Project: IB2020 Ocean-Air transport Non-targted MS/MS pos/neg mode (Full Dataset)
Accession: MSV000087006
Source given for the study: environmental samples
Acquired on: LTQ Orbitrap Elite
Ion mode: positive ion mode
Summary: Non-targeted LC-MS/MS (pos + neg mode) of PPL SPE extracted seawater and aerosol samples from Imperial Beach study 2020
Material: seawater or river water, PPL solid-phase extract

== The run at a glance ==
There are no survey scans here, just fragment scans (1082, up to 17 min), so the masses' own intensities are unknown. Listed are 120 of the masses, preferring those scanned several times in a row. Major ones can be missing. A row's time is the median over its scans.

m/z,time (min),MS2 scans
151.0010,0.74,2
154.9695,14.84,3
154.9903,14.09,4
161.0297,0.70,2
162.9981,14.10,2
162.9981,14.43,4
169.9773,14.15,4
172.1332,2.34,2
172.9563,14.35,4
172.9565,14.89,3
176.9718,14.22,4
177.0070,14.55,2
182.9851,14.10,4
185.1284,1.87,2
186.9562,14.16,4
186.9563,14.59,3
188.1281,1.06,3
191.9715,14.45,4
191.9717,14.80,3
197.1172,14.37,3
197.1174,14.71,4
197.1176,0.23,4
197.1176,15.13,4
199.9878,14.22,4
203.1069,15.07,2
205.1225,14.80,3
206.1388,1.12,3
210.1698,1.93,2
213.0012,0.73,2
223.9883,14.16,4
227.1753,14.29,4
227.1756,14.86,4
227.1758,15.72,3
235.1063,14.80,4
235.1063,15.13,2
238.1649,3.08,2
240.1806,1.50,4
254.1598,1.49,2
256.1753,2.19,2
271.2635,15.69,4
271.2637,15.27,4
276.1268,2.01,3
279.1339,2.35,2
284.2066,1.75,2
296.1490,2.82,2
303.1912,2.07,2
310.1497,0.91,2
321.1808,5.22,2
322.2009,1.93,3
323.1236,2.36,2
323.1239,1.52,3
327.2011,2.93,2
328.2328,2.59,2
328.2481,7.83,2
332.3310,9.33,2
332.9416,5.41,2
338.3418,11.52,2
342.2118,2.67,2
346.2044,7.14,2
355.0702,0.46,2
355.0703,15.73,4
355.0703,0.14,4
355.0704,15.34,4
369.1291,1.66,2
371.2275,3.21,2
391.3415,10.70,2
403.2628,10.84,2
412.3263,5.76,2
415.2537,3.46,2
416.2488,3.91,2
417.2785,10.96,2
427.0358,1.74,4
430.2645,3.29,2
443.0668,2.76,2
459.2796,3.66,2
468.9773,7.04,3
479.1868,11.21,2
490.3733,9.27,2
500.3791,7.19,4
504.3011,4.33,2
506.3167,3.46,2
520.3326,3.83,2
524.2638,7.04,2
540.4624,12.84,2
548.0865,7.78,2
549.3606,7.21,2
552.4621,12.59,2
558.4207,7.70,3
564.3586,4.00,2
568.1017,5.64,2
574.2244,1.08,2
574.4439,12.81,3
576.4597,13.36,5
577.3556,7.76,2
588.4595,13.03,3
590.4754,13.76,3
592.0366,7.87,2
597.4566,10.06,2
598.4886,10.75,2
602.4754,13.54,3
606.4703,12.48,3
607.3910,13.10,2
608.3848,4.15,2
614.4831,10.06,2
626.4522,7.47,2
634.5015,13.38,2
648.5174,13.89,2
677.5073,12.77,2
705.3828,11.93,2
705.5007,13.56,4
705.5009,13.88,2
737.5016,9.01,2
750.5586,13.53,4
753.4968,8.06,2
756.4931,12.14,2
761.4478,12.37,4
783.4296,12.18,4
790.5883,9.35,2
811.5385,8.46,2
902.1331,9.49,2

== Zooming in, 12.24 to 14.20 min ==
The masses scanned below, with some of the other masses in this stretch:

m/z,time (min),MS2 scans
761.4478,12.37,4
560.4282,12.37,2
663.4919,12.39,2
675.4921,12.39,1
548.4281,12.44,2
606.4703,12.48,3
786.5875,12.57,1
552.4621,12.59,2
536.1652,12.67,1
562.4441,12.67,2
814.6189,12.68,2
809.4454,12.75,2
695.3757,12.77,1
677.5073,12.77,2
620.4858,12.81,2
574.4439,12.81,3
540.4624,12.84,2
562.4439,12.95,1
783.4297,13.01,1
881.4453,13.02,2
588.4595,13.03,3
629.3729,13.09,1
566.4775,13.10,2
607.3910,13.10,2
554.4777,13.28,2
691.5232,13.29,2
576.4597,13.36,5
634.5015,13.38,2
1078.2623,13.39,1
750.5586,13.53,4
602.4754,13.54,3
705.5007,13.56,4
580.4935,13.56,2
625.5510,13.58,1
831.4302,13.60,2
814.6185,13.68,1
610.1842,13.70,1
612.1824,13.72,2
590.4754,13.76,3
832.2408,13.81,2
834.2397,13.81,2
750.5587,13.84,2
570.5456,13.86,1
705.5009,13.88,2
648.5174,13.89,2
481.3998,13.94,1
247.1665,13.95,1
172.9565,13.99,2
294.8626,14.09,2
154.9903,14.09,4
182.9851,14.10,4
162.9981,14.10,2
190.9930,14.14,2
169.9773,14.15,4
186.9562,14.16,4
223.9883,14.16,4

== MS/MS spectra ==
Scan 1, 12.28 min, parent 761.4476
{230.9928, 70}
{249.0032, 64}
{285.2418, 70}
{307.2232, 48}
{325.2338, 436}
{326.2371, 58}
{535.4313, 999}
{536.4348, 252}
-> Tentatively the lipid SQDG 28:0 (C37H70O12S, [M+Na]+).
Peak formulas, by exact mass:
- 230.9928 = C6H8NaO6S+
- 249.0032 = C6H10NaO7S+
- 285.2418 = C17H33O3+
- 307.2232 = C17H32NaO3+
- 325.2338 = C17H34NaO4+
- 535.4313 = C31H60NaO5+

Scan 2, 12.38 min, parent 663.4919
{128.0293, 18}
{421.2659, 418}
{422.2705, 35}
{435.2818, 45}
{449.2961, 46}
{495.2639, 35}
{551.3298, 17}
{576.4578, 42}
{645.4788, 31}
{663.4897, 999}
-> [M+Na]+ of C36H68N2O7; a weak lead is Topostin D (D640), CCCCCCCCCCCCCC(CC(=O)NCC(=O)NC(CO)C(=O)O)OC(=O)CCCCCCCCCCCC(C)C or something close to it. Class: Carboxylic acids and derivatives.
Peak formulas, by exact mass:
- 421.2659 = C21H38N2NaO5+
- 435.2818 = C22H40N2NaO5+
- 449.2961 = C23H42N2NaO5+
- 576.4578 = C33H63NNaO5+
- 645.4788 = C36H66N2NaO6+
- 663.4897 = precursor

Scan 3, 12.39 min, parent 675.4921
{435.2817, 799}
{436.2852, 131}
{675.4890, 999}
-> Ion C37H68N2NaO7+, likely [M+Na]+ of C37H68N2O7; structure open.
Peak formulas, by exact mass:
- 435.2817 = C22H40N2NaO5+
- 675.4890 = precursor
Ranked candidates for C37H68N2O7 [M+Na]+:
- 42% CC(C)CCCCCCCC=CCCC(=O)OC(CCCCCCCCCCCC(C)C)CC(=O)NCC(=O)NC(CO)C(=O)O
- 6% CCCCCC=CCCCCCCCC(=O)OC(CCCCCCCC)CCCCCCCC(=O)NCC(=O)NC(CO)C(=O)O
- 5% COC(=O)C(CO)NC(=O)CNC(=O)CC(CCCCCCCCCCC(C)C)OC(=O)CCC=CCCCCCCCC(C)C (in silico)
- 47% other

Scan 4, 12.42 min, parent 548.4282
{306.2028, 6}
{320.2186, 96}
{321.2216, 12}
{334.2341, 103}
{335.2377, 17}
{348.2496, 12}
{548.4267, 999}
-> Ion C31H59NNaO5+, likely [M+Na]+ of C31H59NO5; structure open.
Peak formulas, by exact mass:
- 306.2028 = C16H29NNaO3+
- 320.2186 = C17H31NNaO3+
- 334.2341 = C18H33NNaO3+
- 348.2496 = C19H35NNaO3+
- 548.4267 = precursor
Ranked candidates for C31H59NO5 [M+Na]+:
- 8% 2-(8-tridecanoyloxyhexadecanoylamino)acetic acid, CCCCCCCCCCCCC(=O)OC(CCCCCCCC)CCCCCCC(=O)NCC(=O)O
- 4% 2-(8-tetradecanoyloxypentadecanoylamino)acetic acid, CCCCCCCCCCCCCC(=O)OC(CCCCCCC)CCCCCCC(=O)NCC(=O)O
- 4% CCCCCCCCCCCCCC(CC(=O)NCC(=O)O)OC(=O)CCCCCCCCCCCC (in silico)
- 84% other

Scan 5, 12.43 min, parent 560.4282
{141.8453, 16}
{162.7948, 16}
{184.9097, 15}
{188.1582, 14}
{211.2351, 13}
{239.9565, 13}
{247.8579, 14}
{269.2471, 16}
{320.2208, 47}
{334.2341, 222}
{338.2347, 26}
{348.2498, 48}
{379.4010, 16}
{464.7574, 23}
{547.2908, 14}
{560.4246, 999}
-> Ion C32H59NNaO5+, likely [M+Na]+ of C32H59NO5; structure open. A better scan would help confirm this.
Peak formulas, by exact mass:
- 269.2471 = C17H33O2+
- 320.2208 = C19H30NO3+
- 334.2341 = C18H33NNaO3+
- 348.2498 = C19H35NNaO3+
- 560.4246 = precursor
Ranked candidates for C32H59NO5 [M+Na]+:
- 20% 2-[8-[(Z)-tetradec-9-enoyl]oxyhexadecanoylamino]acetic acid, CCCCC=CCCCCCCCC(=O)OC(CCCCCCCC)CCCCCCC(=O)NCC(=O)O
- 4% CC(C)CCCCCCC=CCCC(=O)OC(CCCCCCCCCCC(C)C)CC(=O)NCC(=O)O (in silico)
- 76% other

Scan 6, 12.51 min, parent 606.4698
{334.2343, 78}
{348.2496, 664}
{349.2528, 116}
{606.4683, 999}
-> Ion formula probably C34H65NNaO6+.
Peak formulas, by exact mass:
- 334.2343 = C18H33NNaO3+
- 348.2496 = C19H35NNaO3+
- 606.4683 = precursor

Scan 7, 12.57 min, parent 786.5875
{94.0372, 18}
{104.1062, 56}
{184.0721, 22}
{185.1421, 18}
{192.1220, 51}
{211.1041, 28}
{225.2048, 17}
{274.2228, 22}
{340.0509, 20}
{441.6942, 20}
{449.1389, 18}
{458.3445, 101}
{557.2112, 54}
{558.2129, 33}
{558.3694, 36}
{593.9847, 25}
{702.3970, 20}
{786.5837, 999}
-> Ion formula probably C47H80NO8+. A better scan would help confirm this.

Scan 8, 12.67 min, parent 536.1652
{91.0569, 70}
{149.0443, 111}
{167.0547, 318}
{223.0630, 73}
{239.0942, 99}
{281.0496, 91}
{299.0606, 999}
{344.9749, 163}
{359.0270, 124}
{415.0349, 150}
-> Reads as siloxane background ion.

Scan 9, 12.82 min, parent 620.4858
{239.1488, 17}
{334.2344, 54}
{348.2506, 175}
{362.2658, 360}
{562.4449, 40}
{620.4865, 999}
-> Candidate ion formulas, none certain: C35H67NNaO6+, score 0.10.

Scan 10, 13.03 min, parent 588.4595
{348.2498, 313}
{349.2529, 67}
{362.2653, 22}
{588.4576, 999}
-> Ion C34H63NNaO5+, likely [M+Na]+ of C34H63NO5; structure open.
Peak formulas, by exact mass:
- 348.2498 = C19H35NNaO3+
- 362.2653 = C20H37NNaO3+
- 588.4576 = precursor

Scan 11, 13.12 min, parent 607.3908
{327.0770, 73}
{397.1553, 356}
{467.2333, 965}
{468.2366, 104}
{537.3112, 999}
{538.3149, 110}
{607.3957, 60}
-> Ion C38H56O4P+, likely [M+H]+ of C38H55O4P; structure open. Class: Organic phosphoric acids and derivatives.
Peak formulas, by exact mass:
- 327.0770 = C18H16O4P+
- 397.1553 = C23H26O4P+
- 467.2333 = C28H36O4P+
- 537.3112 = C33H46O4P+
- 607.3957 = precursor
Ranked candidates for C38H55O4P [M+H]+:
- 10% CCC(C)(C)c1ccc(OP(=O)(Oc2ccccc2)Oc2ccc(C(C)(C)CC)cc2C(C)(C)CC)c(C(C)(C)CC)c1 (in silico)
- 6% CCC(C)(C)c1ccc(OP(=O)(Oc2ccc(C(C)(C)CC)cc2)Oc2ccc(C(C)(C)CC)cc2C(C)(C)CC)cc1 (in silico)
- 84% other

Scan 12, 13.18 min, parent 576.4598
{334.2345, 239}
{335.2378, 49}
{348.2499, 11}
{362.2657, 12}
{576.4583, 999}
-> Ion C33H63NNaO5+, likely [M+Na]+ of C33H63NO5; structure open. Class: Carboxylic acids and derivatives.
Peak formulas, by exact mass:
- 334.2345 = C18H33NNaO3+
- 348.2499 = C19H35NNaO3+
- 362.2657 = C20H37NNaO3+
- 576.4583 = precursor
Ranked candidates for C33H63NO5 [M+Na]+:
- 29% Topostin B-553, CCCCCCCCCCCCCC(CC(=O)NCC(=O)O)OC(=O)CCCCCCCCCCCC(C)C
- 26% NAGly 15:0/16:0, CCCCCCCCCCCCCCC(=O)OC(CCCCCCCC)CCCCCCC(=O)NCC(=O)O
- 8% CC(C)CCCCCCCCCCCC(=O)OC(CCCCCCCCCCC(C)C)CC(=O)NCC(=O)O
- 5% CC(C)CCCCCCCCCCCC(CC(=O)NCC(=O)O)OC(=O)CCCCCCCCCCC(C)C
- 32% other

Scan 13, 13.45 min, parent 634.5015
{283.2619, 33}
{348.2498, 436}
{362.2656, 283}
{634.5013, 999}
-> Candidate ion formulas, none certain: C36H69NNaO6+, score 0.12.

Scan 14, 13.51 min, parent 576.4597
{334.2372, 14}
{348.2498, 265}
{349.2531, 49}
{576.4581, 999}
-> Ion C33H63NNaO5+, likely [M+Na]+ of C33H63NO5; structure open.
Peak formulas, by exact mass:
- 348.2498 = C19H35NNaO3+
- 576.4581 = precursor
Ranked candidates for C33H63NO5 [M+Na]+:
- 19% CC(C)CCCCCCCCCCCC(CC(=O)NCC(=O)O)OC(=O)CCCCCCCCCCC(C)C
- 9% 2-(9-tetradecanoyloxyheptadecanoylamino)acetic acid, CCCCCCCCCCCCCC(=O)OC(CCCCCCCC)CCCCCCCC(=O)NCC(=O)O
- 4% CCCCCCCCCCCCCC(=O)OC(CCCCCCCCCCCC(C)C)CC(=O)NCC(=O)O
- 68% other

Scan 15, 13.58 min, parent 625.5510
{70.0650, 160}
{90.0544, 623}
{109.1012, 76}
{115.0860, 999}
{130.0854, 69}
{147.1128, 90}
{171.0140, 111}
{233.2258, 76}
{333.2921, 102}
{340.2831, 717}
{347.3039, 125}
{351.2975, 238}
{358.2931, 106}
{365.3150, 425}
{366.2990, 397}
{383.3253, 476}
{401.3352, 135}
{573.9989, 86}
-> Ion C37H73N2O5+, likely [M+H]+ of C37H72N2O5; structure open.
Peak formulas, by exact mass:
- 70.0650 = C4H8N+
- 90.0544 = C3H8NO2+
- 109.1012 = C8H13+
- 115.0860 = C5H11N2O+
- 130.0854 = C6H12NO2+
- 147.1128 = C6H15N2O2+
- 233.2258 = C17H29+
- 340.2831 = C20H38NO3+
- 358.2931 = C20H40NO4+
- 365.3150 = C22H41N2O2+
- 366.2990 = C22H40NO3+
- 383.3253 = C22H43N2O3+
- 401.3352 = C22H45N2O4+
Ranked candidates for C37H72N2O5 [M+H]+:
- 6% Ornithine-containing lipid, CC(C)CCCCCCCCCCCC(=O)OC(CCCCCCCCCCCC(C)C)CC(=O)NC(CCCN)C(=O)O
- 4% CCCCCCCCCCCCCCCC(=O)OC(CCCCCCCC)CCCCCCC(=O)NC(CCCN)C(=O)O
- 90% other

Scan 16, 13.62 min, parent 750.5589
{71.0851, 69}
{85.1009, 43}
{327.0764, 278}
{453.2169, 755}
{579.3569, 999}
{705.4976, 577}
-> Losses from the precursor: C2H7N to 705.4976. By mass alone: 71.0851 C5H11+.

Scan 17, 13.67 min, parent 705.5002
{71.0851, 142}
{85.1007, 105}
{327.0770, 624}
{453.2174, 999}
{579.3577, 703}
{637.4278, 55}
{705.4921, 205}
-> Ion formula probably C45H70O4P+. Class: Organic phosphoric acids and derivatives.
Peak formulas, by exact mass:
- 71.0851 = C5H11+
- 85.1007 = C6H13+
- 327.0770 = C18H16O4P+
- 453.2174 = C27H34O4P+
- 579.3577 = C36H52O4P+
- 705.4921 = precursor
Ranked candidates for C45H69O4P [M+H]+:
- 9% tris(2-nonylphenyl) phosphate, CCCCCCCCCc1ccccc1OP(=O)(Oc1ccccc1CCCCCCCCC)Oc1ccccc1CCCCCCCCC
- 7% tris[2-(7-methyloctyl)phenyl] phosphate, CC(C)CCCCCCc1ccccc1OP(=O)(Oc1ccccc1CCCCCCC(C)C)Oc1ccccc1CCCCCCC(C)C
- 7% tris(4-nonylphenyl) phosphate, CCCCCCCCCc1ccc(OP(=O)(Oc2ccc(CCCCCCCCC)cc2)Oc2ccc(CCCCCCCCC)cc2)cc1
- 4% CCCCCCC(C)(C)c1ccc(OP(=O)(Oc2ccc(C(C)(C)CCCCCC)cc2)Oc2ccc(C(C)(C)CCCCCC)cc2)cc1 (in silico)
- 73% other

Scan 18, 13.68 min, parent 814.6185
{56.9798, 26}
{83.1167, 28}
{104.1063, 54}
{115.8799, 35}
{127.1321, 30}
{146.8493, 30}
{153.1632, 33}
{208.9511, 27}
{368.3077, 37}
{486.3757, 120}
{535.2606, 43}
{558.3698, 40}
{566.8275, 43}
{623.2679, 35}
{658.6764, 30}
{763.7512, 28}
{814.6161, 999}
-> By mass alone: 153.1632 C11H21+, 104.1063 C5H14NO+. Often a marker: 104.1063 (choline); isomers are possible.

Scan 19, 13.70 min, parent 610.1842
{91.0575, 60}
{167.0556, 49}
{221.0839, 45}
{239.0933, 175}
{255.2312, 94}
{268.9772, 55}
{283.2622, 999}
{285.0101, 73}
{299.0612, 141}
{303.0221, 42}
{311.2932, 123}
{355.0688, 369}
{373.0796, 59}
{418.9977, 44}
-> Reads as siloxane background ion. A better scan would help confirm this.

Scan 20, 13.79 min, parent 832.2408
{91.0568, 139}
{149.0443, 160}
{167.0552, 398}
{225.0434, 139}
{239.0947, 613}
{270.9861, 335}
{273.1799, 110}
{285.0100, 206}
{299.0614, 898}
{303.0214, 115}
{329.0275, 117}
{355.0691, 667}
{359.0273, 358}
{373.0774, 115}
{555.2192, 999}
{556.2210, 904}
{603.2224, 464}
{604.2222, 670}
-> Reads as siloxane background ion.

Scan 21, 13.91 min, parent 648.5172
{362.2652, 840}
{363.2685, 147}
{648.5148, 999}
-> Ion formula probably C37H71NNaO6+.
Peak formulas, by exact mass:
- 362.2652 = C20H37NNaO3+
- 648.5148 = precursor

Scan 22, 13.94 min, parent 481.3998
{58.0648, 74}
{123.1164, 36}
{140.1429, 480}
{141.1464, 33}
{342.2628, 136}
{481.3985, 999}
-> Ion C28H53N2O4+, likely [M+H]+ of C28H52N2O4; structure open.
Peak formulas, by exact mass:
- 58.0648 = C3H8N+
- 123.1164 = C9H15+
- 140.1429 = C9H18N+
- 342.2628 = C19H36NO4+
- 481.3985 = precursor

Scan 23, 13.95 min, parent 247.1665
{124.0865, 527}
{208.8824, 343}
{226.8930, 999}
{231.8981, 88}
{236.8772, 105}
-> Reads as inorganic or metal-containing ion. A better scan would help confirm this.

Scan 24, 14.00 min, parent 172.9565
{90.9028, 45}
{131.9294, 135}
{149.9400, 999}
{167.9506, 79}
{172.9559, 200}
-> Reads as inorganic or metal-containing ion.

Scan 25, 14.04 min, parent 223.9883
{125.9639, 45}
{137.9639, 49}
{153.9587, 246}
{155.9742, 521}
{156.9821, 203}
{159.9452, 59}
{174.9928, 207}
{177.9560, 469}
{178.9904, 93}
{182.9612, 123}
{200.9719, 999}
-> Reads as inorganic or metal-containing ion.

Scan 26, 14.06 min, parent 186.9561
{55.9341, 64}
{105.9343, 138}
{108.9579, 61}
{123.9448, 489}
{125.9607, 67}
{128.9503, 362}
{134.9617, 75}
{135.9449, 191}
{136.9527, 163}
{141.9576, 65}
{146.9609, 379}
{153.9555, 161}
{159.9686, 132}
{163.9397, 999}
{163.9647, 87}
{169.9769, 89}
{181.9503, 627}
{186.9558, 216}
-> Reads as inorganic or metal-containing ion.

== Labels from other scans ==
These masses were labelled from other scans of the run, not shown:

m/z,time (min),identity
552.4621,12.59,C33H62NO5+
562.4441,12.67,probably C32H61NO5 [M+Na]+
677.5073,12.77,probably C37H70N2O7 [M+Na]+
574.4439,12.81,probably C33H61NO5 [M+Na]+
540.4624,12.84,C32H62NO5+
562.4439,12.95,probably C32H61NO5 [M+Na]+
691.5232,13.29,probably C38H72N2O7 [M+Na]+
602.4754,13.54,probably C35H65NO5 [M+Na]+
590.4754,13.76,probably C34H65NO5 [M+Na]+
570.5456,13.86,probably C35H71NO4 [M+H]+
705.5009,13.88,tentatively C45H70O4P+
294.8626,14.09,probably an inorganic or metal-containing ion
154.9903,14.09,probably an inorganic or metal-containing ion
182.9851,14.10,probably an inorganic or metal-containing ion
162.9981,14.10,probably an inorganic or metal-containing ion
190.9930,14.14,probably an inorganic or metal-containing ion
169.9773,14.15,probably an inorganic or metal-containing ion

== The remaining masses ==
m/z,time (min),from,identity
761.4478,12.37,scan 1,"tentatively SQDG 28:0, C37H70O12S [M+Na]+"
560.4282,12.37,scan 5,probably C32H59NO5 [M+Na]+
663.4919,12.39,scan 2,"tentatively Topostin D (D640) or an isomer, C36H68N2O7 [M+Na]+"
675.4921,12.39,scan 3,probably C37H68N2O7 [M+Na]+
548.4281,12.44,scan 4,probably C31H59NO5 [M+Na]+
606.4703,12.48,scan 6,tentatively C34H65NNaO6+
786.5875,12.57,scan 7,tentatively C47H80NO8+
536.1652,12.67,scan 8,probably a siloxane background ion
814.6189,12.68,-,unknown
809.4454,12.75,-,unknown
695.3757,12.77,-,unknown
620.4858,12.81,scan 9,unknown
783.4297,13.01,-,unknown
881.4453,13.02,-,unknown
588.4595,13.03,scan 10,probably C34H63NO5 [M+Na]+
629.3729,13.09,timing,probably [M+Na]+ of the molecule that gives 607.3910 (C38H55O4P)
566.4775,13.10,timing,probably [M+H]+ of the molecule that gives 588.4595 (C34H63NO5)
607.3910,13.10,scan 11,probably C38H55O4P [M+H]+
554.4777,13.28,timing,probably [M+H]+ of the molecule that gives 576.4597 (C33H63NO5)
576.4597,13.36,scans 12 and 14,probably C33H63NO5 [M+Na]+
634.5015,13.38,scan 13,unknown
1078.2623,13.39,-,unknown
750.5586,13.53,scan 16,unknown
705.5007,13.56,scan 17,tentatively C45H70O4P+
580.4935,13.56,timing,probably [M+H]+ of the molecule that gives 602.4754 (C35H65NO5)
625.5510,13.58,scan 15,probably C37H72N2O5 [M+H]+
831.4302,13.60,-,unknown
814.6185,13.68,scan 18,unknown
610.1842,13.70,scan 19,probably a siloxane background ion
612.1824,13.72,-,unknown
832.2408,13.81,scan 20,probably a siloxane background ion
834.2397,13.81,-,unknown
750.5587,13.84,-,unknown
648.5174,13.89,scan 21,tentatively C37H71NNaO6+
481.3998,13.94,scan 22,probably C28H52N2O4 [M+H]+
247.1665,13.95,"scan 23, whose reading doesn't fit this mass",unknown
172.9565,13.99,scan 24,probably an inorganic or metal-containing ion
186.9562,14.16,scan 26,probably an inorganic or metal-containing ion
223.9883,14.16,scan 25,probably an inorganic or metal-containing ion

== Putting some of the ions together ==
- At 13.03 min, 2 masses probably come from one molecule, C34H63NO5: 588.4595 [M+Na]+ and 566.4775 [M+H]+.
- At 13.10 min, 2 masses probably come from one molecule, C38H55O4P: 607.3910 [M+H]+ and 629.3729 [M+Na]+.
- At 13.36 min, 2 masses probably come from one molecule, C33H63NO5: 576.4597 [M+Na]+ and 554.4777 [M+H]+.
- At 13.54 min, 2 masses probably come from one molecule, C35H65NO5: 602.4754 [M+Na]+ and 580.4935 [M+H]+.